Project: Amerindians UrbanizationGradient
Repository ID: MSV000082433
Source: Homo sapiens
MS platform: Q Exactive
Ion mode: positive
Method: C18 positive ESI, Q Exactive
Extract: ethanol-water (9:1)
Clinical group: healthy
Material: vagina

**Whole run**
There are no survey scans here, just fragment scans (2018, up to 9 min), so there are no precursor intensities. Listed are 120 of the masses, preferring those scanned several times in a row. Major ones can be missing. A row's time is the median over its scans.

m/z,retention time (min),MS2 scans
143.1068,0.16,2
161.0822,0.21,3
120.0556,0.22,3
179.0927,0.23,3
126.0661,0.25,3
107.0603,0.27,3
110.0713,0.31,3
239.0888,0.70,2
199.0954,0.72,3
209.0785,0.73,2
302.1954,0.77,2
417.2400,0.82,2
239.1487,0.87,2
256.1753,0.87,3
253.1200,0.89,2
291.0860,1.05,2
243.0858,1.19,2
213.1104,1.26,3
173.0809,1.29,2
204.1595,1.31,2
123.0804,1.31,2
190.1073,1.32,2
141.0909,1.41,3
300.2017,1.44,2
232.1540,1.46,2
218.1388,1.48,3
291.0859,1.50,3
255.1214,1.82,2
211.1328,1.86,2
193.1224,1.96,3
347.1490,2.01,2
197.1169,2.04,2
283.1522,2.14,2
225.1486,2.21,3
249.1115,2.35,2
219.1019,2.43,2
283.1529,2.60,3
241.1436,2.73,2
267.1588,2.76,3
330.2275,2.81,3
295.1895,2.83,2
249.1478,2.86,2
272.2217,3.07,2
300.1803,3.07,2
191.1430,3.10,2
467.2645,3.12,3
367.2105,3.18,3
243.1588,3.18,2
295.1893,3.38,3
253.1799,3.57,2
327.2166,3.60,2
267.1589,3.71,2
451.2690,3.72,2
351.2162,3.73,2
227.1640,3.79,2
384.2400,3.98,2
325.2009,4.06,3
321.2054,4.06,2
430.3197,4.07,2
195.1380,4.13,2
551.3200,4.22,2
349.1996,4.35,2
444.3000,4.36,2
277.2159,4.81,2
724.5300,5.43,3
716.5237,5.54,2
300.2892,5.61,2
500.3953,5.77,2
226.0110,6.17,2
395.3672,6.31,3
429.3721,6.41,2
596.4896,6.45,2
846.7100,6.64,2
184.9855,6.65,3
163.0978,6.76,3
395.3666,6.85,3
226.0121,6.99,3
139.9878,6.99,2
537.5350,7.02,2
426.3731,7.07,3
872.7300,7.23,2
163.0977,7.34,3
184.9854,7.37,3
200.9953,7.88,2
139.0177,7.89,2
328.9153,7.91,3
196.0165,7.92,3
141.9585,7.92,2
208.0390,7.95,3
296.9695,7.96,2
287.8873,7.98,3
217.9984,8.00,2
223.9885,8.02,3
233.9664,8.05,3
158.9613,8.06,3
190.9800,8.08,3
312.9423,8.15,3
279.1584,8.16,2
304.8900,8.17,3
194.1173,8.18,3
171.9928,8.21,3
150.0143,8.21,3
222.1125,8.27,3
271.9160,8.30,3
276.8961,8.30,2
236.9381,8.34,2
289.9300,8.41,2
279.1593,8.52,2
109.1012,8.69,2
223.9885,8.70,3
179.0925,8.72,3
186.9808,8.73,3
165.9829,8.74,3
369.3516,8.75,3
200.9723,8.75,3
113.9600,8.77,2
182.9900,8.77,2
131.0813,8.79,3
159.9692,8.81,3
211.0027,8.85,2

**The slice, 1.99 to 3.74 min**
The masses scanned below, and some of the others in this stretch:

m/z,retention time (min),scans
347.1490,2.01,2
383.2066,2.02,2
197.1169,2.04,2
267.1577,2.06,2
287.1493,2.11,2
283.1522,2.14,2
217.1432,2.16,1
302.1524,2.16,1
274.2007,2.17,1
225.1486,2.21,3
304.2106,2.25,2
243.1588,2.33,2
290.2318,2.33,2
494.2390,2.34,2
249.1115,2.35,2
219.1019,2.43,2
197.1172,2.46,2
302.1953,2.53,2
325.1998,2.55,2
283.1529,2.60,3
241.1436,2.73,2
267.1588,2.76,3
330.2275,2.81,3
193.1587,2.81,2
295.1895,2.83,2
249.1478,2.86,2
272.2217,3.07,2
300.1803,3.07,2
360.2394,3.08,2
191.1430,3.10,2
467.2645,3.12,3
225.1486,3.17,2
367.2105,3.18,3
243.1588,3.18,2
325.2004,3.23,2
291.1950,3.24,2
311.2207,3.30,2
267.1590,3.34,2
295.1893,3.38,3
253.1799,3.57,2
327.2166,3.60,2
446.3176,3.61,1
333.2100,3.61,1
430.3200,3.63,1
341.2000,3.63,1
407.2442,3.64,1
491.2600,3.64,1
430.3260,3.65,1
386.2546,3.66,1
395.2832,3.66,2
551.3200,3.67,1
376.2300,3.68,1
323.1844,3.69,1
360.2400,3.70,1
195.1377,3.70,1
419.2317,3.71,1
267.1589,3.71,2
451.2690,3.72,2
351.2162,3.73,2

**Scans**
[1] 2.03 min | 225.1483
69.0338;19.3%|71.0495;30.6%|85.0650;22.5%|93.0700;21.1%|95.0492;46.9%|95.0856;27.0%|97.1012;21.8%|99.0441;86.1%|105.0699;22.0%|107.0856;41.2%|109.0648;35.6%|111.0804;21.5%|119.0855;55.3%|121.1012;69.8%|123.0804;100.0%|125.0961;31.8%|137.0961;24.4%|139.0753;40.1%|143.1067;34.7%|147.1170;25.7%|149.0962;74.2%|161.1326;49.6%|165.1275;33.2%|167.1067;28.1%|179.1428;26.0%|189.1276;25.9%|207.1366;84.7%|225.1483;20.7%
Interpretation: Likely formula C13H20O3 ([M+H]+, ion C13H21O3+). (p = 0.90).
Fragment ions: 69.0338 C4H5O+ (loss of C9H16O2); 71.0495 C4H7O+ (loss of C9H14O2); 85.0650 C5H9O+ (loss of C8H12O2); 93.0700 C7H9+ (loss of C6H12O3); 95.0492 C6H7O+ (loss of C7H14O2); 95.0856 C7H11+ (loss of C6H10O3); 97.1012 C7H13+ (loss of C6H8O3); 99.0441 C5H7O2+ (loss of C8H14O); 105.0699 C8H9+ (loss of C5H12O3); 107.0856 C8H11+ (loss of C5H10O3); 109.0648 C7H9O+ (loss of C6H12O2); 111.0804 C7H11O+ (loss of C6H10O2); 119.0855 C9H11+ (loss of C4H10O3); 137.0961 C9H13O+ (loss of C4H8O2); 139.0753 C8H11O2+ (loss of C5H10O); 143.1067 C8H15O2+ (loss of C5H6O); 147.1170 C11H15+ (loss of C2H6O3); 149.0962 C10H13O+ (loss of C3H8O2); 161.1326 C12H17+ (loss of CH2O2 + H2O); 165.1275 C11H17O+ (loss of C2H4O2); 167.1067 C10H15O2+ (loss of C3H6O); 179.1428 C12H19O+ (loss of CH2O2); 189.1276 C13H17O+ (loss of 2 H2O); 225.1483 C13H21O3+ precursor

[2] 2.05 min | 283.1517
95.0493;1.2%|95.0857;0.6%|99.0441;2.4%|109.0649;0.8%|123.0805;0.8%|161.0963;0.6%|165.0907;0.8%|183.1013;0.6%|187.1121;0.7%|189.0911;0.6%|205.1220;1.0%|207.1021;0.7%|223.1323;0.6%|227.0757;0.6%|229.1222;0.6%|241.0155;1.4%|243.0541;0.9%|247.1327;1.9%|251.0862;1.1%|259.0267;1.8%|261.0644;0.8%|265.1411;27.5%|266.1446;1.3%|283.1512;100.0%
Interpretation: Likely formula C13H24O5 ([M+Na]+, ion C13H24NaO5+). (p = 0.79).
Fragment ions: 95.0493 C6H7O+; 99.0441 C5H7O2+ (loss of C8H17NaO3); 265.1411 C13H22NaO4+ (loss of H2O); 283.1512 C13H24NaO5+ precursor

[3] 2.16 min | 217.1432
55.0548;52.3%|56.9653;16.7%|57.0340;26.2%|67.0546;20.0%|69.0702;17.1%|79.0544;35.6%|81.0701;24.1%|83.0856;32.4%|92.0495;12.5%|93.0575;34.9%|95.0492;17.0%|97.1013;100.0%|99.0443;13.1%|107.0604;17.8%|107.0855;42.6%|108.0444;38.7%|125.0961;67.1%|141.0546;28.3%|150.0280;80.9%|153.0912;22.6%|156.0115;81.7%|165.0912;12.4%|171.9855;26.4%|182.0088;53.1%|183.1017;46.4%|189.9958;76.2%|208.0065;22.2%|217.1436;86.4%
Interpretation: A weak lead: MG 8:1, C11H20O4, [M+H]+. (p = 0.54).
Fragment ions: 55.0548 C4H7+ (loss of C7H14O4); 57.0340 C3H5O+ (loss of C8H16O3); 67.0546 C5H7+ (loss of C6H14O4); 69.0702 C5H9+ (loss of C6H12O4); 79.0544 C6H7+; 81.0701 C6H9+ (loss of C5H12O4); 83.0856 C6H11+ (loss of C5H10O4); 95.0492 C6H7O+; 97.1013 C7H13+ (loss of C4H8O4); 99.0443 C5H7O2+ (loss of C6H14O2); 107.0855 C8H11+; 153.0912 C9H13O2+; 165.0912 C10H13O2+; 183.1017 C10H15O3+; 217.1436 C11H21O4+ precursor

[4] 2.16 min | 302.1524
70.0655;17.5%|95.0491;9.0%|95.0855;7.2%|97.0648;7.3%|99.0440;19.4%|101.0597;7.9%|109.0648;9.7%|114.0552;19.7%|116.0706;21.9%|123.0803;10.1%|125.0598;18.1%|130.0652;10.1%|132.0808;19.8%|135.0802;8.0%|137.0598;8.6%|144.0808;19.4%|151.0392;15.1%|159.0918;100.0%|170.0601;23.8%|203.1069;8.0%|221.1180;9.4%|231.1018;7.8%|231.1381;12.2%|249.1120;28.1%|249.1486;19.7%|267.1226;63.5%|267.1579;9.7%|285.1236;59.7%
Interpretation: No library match. No formula scored well. By mass alone: 144.0808 C10H10N+, 132.0808 C9H10N+, 130.0652 C9H8N+, 116.0706 C5H10NO2+, 114.0552 C5H8NO2+, 95.0855 C7H11+, 70.0655 C4H8N+.

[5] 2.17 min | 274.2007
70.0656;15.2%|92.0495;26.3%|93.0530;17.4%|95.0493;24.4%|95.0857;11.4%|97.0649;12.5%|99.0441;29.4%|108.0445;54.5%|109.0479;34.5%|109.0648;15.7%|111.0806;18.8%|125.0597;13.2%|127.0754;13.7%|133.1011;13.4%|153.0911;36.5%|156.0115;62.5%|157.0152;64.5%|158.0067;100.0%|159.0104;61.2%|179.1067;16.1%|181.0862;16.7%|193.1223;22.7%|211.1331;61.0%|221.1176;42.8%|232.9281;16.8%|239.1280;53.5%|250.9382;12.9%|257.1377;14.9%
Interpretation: Best ion formula, uncertain: C14H28NO4+. A better scan would help confirm this. Some main peaks are unassigned, so the spectrum may be mixed.

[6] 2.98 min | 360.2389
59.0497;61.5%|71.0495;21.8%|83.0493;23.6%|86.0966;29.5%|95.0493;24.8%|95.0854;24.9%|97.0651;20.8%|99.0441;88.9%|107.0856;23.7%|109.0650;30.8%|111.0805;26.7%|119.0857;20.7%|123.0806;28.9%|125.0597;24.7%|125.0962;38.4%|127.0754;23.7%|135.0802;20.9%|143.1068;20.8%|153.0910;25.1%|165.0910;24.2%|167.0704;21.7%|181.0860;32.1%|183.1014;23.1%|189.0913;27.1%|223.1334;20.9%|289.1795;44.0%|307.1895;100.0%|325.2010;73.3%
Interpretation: Best ion formula, uncertain: C18H34NO6+. (p = 0.81).
Fragment ions: 59.0497 C3H7O+; 71.0495 C4H7O+; 83.0493 C5H7O+; 95.0493 C6H7O+; 95.0854 C7H11+; 97.0651 C6H9O+; 99.0441 C5H7O2+; 107.0856 C8H11+; 109.0650 C7H9O+; 111.0805 C7H11O+; 119.0857 C9H11+; 125.0597 C7H9O2+; 127.0754 C7H11O2+; 135.0802 C9H11O+; 143.1068 C8H15O2+; 153.0910 C9H13O2+; 165.0910 C10H13O2+; 167.0704 C9H11O3+; 181.0860 C10H13O3+; 183.1014 C10H15O3+ (loss of C8H19NO3); 189.0913 C12H13O2+; 289.1795 C18H25O3+; 307.1895 C18H27O4+ (loss of 2 H2O + NH3); 325.2010 C18H29O5+ (loss of H2O + NH3)

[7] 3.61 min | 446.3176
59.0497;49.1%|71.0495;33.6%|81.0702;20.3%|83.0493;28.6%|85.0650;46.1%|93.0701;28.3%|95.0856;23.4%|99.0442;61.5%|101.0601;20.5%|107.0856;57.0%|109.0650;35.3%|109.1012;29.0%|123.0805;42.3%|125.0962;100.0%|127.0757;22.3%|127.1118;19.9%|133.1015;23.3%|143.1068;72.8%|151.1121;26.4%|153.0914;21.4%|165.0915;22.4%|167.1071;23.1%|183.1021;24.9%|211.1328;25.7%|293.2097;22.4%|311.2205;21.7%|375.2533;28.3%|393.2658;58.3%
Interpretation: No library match. No formula scored well. By mass alone: 151.1121 C10H15O+, 127.0757 C7H11O2+, 109.1012 C8H13+, 107.0856 C8H11+, 101.0601 C5H9O2+, 95.0856 C7H11+, 93.0701 C7H9+, 85.0650 C5H9O+, 81.0702 C6H9+, 71.0495 C4H7O+, 59.0497 C3H7O+.

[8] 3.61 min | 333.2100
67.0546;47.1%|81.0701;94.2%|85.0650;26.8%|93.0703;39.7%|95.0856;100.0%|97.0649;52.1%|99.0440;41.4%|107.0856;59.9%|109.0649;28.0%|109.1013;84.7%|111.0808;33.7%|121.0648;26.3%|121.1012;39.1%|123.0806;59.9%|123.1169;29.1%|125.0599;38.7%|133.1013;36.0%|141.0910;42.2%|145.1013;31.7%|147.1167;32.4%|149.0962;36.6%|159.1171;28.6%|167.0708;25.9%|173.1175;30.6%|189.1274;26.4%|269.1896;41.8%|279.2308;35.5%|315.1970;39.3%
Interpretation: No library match. Tentative formulas, best first: C17H33O4S+, score 0.80. If right, neutral C17H32O4S, [M+H]+. Under C17H33O4S+: fragments: 173.1175 C9H17O3+, 167.0708 C9H11O3+, 159.1171 C12H15+, 149.0962 C10H13O+, 147.1167 C11H15+, 145.1013 C11H13+, 141.0910 C8H13O2+, 125.0599 C7H9O2+, 123.1169 C9H15+, 121.0648 C8H9O+, 111.0808 C7H11O+, 109.1013 C8H13+, 109.0649 C7H9O+, 107.0856 C8H11+, 99.0440 C5H7O2+, 97.0649 C6H9O+, 95.0856 C7H11+, 93.0703 C7H9+, 85.0650 C5H9O+, 81.0701 C6H9+, 67.0546 C5H7+.

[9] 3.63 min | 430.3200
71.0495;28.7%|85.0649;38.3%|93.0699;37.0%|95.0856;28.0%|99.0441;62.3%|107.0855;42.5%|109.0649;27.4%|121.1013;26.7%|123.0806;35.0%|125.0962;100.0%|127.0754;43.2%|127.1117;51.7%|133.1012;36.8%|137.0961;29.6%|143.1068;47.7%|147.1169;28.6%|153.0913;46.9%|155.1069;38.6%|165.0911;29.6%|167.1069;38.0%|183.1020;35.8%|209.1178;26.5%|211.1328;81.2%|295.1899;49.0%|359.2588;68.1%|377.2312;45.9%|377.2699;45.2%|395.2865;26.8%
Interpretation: Likely formula C23H40O6 ([M+NH4]+, ion C23H44NO6+). (p = 0.81).
Fragment ions: 71.0495 C4H7O+; 85.0649 C5H9O+; 93.0699 C7H9+; 95.0856 C7H11+; 99.0441 C5H7O2+; 107.0855 C8H11+; 109.0649 C7H9O+; 127.0754 C7H11O2+; 127.1117 C8H15O+; 137.0961 C9H13O+; 143.1068 C8H15O2+; 147.1169 C11H15+; 153.0913 C9H13O2+; 155.1069 C9H15O2+; 165.0911 C10H13O2+; 167.1069 C10H15O2+; 183.1020 C10H15O3+; 209.1178 C12H17O3+; 211.1328 C12H19O3+; 359.2588 C23H35O3+; 377.2699 C23H37O4+ (loss of 2 H2O + NH3)

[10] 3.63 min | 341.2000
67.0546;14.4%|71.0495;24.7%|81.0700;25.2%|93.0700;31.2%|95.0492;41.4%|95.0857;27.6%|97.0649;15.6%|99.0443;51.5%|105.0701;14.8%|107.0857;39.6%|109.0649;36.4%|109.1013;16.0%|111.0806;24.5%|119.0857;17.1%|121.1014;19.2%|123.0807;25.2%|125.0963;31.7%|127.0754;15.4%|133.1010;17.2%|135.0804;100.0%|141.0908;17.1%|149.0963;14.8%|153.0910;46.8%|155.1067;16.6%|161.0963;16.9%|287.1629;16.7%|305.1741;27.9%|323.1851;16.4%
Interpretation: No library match. No formula scored well. By mass alone: 119.0857 C9H11+, 109.1013 C8H13+, 107.0857 C8H11+, 105.0701 C8H9+, 95.0857 C7H11+, 93.0700 C7H9+, 81.0700 C6H9+, 71.0495 C4H7O+, 67.0546 C5H7+.

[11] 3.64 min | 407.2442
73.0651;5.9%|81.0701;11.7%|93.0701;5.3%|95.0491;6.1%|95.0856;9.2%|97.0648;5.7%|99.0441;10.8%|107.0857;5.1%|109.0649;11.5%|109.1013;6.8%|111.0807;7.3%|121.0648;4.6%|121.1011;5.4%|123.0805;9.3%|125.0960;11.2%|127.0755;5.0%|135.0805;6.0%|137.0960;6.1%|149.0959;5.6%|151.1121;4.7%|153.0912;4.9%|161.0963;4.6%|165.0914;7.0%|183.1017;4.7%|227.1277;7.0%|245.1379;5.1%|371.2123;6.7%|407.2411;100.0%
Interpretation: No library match. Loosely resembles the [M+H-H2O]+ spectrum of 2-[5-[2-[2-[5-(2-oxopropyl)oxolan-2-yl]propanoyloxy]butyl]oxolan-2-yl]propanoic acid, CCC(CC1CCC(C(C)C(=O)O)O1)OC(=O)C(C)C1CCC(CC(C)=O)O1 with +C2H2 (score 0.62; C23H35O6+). Tentative formulas, best first: C23H35O6+, score 0.67; C24H31N4O2+, score 0.31. If right, neutral C23H34O6, [M+H]+. Under C23H35O6+: assigned product ions: 245.1379 C12H21O5+, 227.1277 C12H19O4+, 183.1017 C10H15O3+, 165.0914 C10H13O2+, 161.0963 C11H13O+, 153.0912 C9H13O2+, 151.1121 C10H15O+, 149.0959 C10H13O+, 137.0960 C9H13O+, 135.0805 C9H11O+, 127.0755 C7H11O2+, 121.0648 C8H9O+, 111.0807 C7H11O+, 109.1013 C8H13+, 109.0649 C7H9O+, 107.0857 C8H11+, 99.0441 C5H7O2+, 97.0648 C6H9O+, 95.0856 C7H11+, 95.0491 C6H7O+, 93.0701 C7H9+, 81.0701 C6H9+, 73.0651 C4H9O+.

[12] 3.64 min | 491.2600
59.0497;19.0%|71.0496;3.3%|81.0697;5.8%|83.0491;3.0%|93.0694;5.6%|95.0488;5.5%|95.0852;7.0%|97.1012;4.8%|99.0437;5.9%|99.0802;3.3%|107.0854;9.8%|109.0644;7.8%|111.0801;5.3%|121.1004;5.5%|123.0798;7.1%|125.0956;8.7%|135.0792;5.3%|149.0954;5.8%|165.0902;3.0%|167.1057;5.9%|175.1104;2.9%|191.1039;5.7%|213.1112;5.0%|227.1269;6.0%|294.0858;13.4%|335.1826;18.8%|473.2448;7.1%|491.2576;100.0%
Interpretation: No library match. No formula scored well. By mass alone: 107.0854 C8H11+, 97.1012 C7H13+, 95.0852 C7H11+, 93.0694 C7H9+, 81.0697 C6H9+, 71.0496 C4H7O+, 59.0497 C3H7O+.

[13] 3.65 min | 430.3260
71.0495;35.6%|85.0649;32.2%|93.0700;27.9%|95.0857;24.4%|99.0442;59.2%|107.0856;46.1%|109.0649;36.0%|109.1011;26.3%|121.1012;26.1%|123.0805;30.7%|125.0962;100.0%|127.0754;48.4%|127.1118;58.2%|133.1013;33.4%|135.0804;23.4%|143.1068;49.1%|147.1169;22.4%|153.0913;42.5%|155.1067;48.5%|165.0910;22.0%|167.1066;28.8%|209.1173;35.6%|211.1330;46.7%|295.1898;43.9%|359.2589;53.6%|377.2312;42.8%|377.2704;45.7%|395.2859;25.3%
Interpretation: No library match. No formula scored well. By mass alone: 147.1169 C11H15+, 109.1011 C8H13+, 107.0856 C8H11+, 95.0857 C7H11+, 93.0700 C7H9+, 71.0495 C4H7O+.

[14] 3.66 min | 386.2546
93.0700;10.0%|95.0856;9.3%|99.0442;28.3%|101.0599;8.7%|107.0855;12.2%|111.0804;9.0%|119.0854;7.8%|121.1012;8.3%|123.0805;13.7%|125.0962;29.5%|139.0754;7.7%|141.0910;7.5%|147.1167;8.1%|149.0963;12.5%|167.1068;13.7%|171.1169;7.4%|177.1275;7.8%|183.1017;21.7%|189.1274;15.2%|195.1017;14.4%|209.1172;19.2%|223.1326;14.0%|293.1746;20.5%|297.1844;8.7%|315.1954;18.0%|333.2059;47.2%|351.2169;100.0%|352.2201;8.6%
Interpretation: Best ion formula, uncertain: C20H36NO6+. (p = 0.85).
Fragment ions: 93.0700 C7H9+; 95.0856 C7H11+; 99.0442 C5H7O2+; 101.0599 C5H9O2+; 107.0855 C8H11+; 111.0804 C7H11O+; 119.0854 C9H11+; 139.0754 C8H11O2+; 141.0910 C8H13O2+; 147.1167 C11H15+; 149.0963 C10H13O+; 167.1068 C10H15O2+; 171.1169 C13H15+; 177.1275 C12H17O+; 183.1017 C10H15O3+; 189.1274 C13H17O+; 195.1017 C11H15O3+ (loss of C9H21NO3); 209.1172 C12H17O3+ (loss of C8H19NO3); 223.1326 C13H19O3+ (loss of C7H17NO3); 293.1746 C17H25O4+; 297.1844 C20H25O2+; 315.1954 C20H27O3+; 333.2059 C20H29O4+ (loss of 2 H2O + NH3); 351.2169 C20H31O5+ (loss of H2O + NH3)

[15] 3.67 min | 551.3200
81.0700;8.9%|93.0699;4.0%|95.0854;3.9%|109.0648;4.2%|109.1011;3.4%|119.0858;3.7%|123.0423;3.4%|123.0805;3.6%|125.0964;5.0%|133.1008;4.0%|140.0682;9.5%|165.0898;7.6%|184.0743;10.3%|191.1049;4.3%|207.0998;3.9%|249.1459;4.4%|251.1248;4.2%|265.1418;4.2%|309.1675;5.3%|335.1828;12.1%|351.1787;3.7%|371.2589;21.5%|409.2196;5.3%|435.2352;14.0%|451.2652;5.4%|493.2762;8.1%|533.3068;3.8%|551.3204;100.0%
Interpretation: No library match. No formula scored well. Precursor loses C6H12O6 to 371.2589. By mass alone: 119.0858 C9H11+, 109.1011 C8H13+, 95.0854 C7H11+, 93.0699 C7H9+, 81.0700 C6H9+.

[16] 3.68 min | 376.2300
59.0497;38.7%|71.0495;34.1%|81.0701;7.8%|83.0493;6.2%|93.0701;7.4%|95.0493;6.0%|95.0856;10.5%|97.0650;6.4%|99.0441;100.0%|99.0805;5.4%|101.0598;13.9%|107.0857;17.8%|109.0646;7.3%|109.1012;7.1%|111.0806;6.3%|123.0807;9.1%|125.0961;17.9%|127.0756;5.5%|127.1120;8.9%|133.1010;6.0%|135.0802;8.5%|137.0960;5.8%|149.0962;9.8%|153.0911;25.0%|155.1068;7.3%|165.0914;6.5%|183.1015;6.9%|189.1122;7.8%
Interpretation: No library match. Tentative formulas, best first: C22H34NO2S+, score 0.31. By mass alone: 109.1012 C8H13+, 107.0857 C8H11+, 95.0856 C7H11+, 93.0701 C7H9+, 81.0701 C6H9+, 71.0495 C4H7O+, 59.0497 C3H7O+.

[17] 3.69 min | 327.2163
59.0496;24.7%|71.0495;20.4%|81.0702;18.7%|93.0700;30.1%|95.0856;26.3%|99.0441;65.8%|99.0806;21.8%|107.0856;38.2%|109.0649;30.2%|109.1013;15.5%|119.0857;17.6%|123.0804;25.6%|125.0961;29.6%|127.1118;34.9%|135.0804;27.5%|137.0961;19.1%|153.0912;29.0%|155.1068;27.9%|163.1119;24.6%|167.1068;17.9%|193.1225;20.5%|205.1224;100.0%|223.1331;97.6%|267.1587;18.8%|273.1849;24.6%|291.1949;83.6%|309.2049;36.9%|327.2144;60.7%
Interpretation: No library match. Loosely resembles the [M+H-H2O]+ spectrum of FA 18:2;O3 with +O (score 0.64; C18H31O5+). Tentative formulas, best first: C18H31O5+, score 0.92. Under C18H31O5+: fragments: 309.2049 C18H29O4+, 291.1949 C18H27O3+, 273.1849 C18H25O2+, 267.1587 C15H23O4+, 223.1331 C13H19O3+, 193.1225 C12H17O2+, 167.1068 C10H15O2+, 163.1119 C11H15O+, 155.1068 C9H15O2+, 153.0912 C9H13O2+, 137.0961 C9H13O+, 135.0804 C9H11O+, 127.1118 C8H15O+, 119.0857 C9H11+, 109.1013 C8H13+, 109.0649 C7H9O+, 107.0856 C8H11+, 99.0806 C6H11O+, 99.0441 C5H7O2+, 95.0856 C7H11+, 93.0700 C7H9+, 81.0702 C6H9+, 71.0495 C4H7O+, 59.0496 C3H7O+. Precursor loses H2O to 309.2049, 2 H2O to 291.1949, 3 H2O to 273.1849.

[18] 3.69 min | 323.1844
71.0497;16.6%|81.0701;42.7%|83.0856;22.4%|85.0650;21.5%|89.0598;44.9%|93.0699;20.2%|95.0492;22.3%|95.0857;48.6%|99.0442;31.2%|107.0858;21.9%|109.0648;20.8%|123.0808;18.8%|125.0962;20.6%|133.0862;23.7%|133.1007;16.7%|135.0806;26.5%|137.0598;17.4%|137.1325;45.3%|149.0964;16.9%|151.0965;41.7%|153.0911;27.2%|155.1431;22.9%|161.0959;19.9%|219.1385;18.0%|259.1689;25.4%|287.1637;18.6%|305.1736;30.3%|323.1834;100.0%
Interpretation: The ion is C18H27O5+. A better scan would help confirm this. (p = 0.96).
Fragment ions: 71.0497 C4H7O+; 81.0701 C6H9+; 83.0856 C6H11+; 85.0650 C5H9O+; 93.0699 C7H9+; 95.0492 C6H7O+; 95.0857 C7H11+; 99.0442 C5H7O2+; 107.0858 C8H11+; 109.0648 C7H9O+; 135.0806 C9H11O+ (loss of C9H16O4); 137.0598 C8H9O2+ (loss of C10H18O3); 137.1325 C10H17+ (loss of C8H10O5); 149.0964 C10H13O+ (loss of C8H14O4); 151.0965 C6H15O4+ (loss of C12H12O); 153.0911 C9H13O2+ (loss of C9H14O3); 155.1431 C10H19O+ (loss of C8H8O4); 161.0959 C11H13O+ (loss of C7H14O4); 219.1385 C14H19O2+ (loss of C4H8O3); 259.1689 C17H23O2+ (loss of CH2O2 + H2O); 287.1637 C18H23O3+ (loss of 2 H2O); 305.1736 C18H25O4+ (loss of H2O); 323.1834 C18H27O5+ precursor

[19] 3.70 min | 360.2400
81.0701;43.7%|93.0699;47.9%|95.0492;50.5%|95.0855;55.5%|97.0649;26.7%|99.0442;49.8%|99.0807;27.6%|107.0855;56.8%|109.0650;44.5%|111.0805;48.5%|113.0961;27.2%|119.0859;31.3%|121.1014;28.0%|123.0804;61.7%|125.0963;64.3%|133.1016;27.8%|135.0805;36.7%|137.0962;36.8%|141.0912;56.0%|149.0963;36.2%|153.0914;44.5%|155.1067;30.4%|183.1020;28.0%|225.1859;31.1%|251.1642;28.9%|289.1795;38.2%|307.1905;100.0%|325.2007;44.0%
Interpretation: Likely formula C18H30O6 ([M+NH4]+, ion C18H34NO6+). (p = 0.77).
Fragment ions: 81.0701 C6H9+; 93.0699 C7H9+; 95.0492 C6H7O+; 95.0855 C7H11+; 97.0649 C6H9O+; 99.0442 C5H7O2+; 99.0807 C6H11O+; 107.0855 C8H11+; 109.0650 C7H9O+; 111.0805 C7H11O+; 113.0961 C7H13O+; 119.0859 C9H11+; 135.0805 C9H11O+; 137.0962 C9H13O+; 141.0912 C8H13O2+; 149.0963 C10H13O+; 153.0914 C9H13O2+; 155.1067 C9H15O2+; 183.1020 C10H15O3+ (loss of C8H19NO3); 225.1859 C14H25O2+ (loss of C4H9NO4); 251.1642 C15H23O3+; 289.1795 C18H25O3+; 307.1905 C18H27O4+ (loss of 2 H2O + NH3); 325.2007 C18H29O5+ (loss of H2O + NH3)

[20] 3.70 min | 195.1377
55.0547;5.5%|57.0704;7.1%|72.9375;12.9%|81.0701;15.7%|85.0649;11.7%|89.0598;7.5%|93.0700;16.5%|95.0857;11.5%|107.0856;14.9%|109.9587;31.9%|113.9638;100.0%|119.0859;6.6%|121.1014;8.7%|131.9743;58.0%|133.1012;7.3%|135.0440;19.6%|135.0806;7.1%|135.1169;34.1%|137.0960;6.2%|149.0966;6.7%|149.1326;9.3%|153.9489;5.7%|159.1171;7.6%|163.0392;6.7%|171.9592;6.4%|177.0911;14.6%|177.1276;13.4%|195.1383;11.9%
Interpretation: Likely formula C12H18O2 ([M+H]+, ion C12H19O2+). Some main peaks are unassigned, so the spectrum may be mixed.

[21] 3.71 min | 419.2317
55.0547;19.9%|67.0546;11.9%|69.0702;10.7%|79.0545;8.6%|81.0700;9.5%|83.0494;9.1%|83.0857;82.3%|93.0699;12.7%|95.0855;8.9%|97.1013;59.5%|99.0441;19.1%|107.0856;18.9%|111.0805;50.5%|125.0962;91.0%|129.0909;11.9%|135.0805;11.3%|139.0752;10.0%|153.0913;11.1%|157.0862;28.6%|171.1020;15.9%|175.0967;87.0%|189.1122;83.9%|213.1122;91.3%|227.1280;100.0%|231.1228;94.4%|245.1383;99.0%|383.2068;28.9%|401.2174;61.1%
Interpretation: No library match. Tentative formulas, best first: C18H35N4O5S+, score 0.13. By mass alone: 157.0862 C8H13O3+, 107.0856 C8H11+, 97.1013 C7H13+, 95.0855 C7H11+, 93.0699 C7H9+, 83.0857 C6H11+, 83.0494 C5H7O+, 81.0700 C6H9+, 79.0545 C6H7+, 69.0702 C5H9+, 67.0546 C5H7+, 55.0547 C4H7+.

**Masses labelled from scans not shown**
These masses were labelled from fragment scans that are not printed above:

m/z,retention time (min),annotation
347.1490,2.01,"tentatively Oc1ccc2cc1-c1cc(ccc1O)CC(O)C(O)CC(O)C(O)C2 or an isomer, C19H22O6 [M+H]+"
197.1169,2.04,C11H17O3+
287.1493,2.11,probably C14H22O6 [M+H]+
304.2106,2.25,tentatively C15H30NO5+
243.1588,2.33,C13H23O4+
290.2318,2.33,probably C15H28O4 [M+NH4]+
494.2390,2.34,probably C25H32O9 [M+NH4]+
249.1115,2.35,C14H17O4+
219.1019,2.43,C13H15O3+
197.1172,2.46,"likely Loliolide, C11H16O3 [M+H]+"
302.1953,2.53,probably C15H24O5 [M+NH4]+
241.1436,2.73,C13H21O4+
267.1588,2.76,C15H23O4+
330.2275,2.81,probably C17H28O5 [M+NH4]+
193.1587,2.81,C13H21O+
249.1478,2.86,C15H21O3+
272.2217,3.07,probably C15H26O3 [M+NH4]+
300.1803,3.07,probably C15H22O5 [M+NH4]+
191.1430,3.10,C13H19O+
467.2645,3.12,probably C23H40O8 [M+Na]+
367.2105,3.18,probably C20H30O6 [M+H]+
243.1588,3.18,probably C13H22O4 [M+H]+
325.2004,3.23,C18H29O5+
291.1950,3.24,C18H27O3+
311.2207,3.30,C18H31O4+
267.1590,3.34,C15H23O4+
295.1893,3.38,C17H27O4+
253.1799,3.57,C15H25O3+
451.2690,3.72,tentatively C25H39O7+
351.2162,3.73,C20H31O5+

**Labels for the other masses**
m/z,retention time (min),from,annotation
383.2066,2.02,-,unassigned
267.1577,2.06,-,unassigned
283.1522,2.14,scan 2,probably C13H24O5 [M+Na]+
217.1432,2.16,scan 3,"tentatively MG 8:1, C11H20O4 [M+H]+"
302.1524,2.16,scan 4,unassigned
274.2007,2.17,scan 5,tentatively C14H28NO4+ (the spectrum may be mixed)
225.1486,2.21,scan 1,probably C13H20O3 [M+H]+
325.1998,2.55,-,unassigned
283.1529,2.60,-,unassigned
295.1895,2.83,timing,probably [M+H-H2O]+ of the molecule that gives 330.2275 (C17H28O5)
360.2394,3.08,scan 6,tentatively C18H34NO6+
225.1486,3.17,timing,probably [M+H-H2O]+ of the molecule that gives 243.1588 (C13H22O4)
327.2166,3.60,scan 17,unassigned
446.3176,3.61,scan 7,unassigned
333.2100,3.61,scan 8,unassigned
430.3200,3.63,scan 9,probably C23H40O6 [M+NH4]+
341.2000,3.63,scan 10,unassigned
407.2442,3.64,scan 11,unassigned
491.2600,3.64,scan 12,unassigned
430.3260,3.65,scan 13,unassigned
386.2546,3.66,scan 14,tentatively C20H36NO6+
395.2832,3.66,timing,probably [M+H-H2O]+ of the molecule that gives 430.3200 (C23H40O6)
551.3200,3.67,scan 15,unassigned
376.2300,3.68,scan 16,unassigned
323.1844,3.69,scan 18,probably C18H27O5+
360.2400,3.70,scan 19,probably C18H30O6 [M+NH4]+
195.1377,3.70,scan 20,probably C12H18O2 [M+H]+ (the spectrum may be mixed)
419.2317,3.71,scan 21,unassigned
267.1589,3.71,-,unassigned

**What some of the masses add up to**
- At 2.81 min, 2 masses probably come from one molecule, C17H28O5: 330.2275 [M+NH4]+ and 295.1895 [M+H-H2O]+.
- At 3.18 min, 2 masses probably come from one molecule, C13H22O4: 243.1588 [M+H]+ and 225.1486 [M+H-H2O]+.
- At 3.63 min, 2 masses probably come from one molecule, C23H40O6: 430.3200 [M+NH4]+ and 395.2832 [M+H-H2O]+.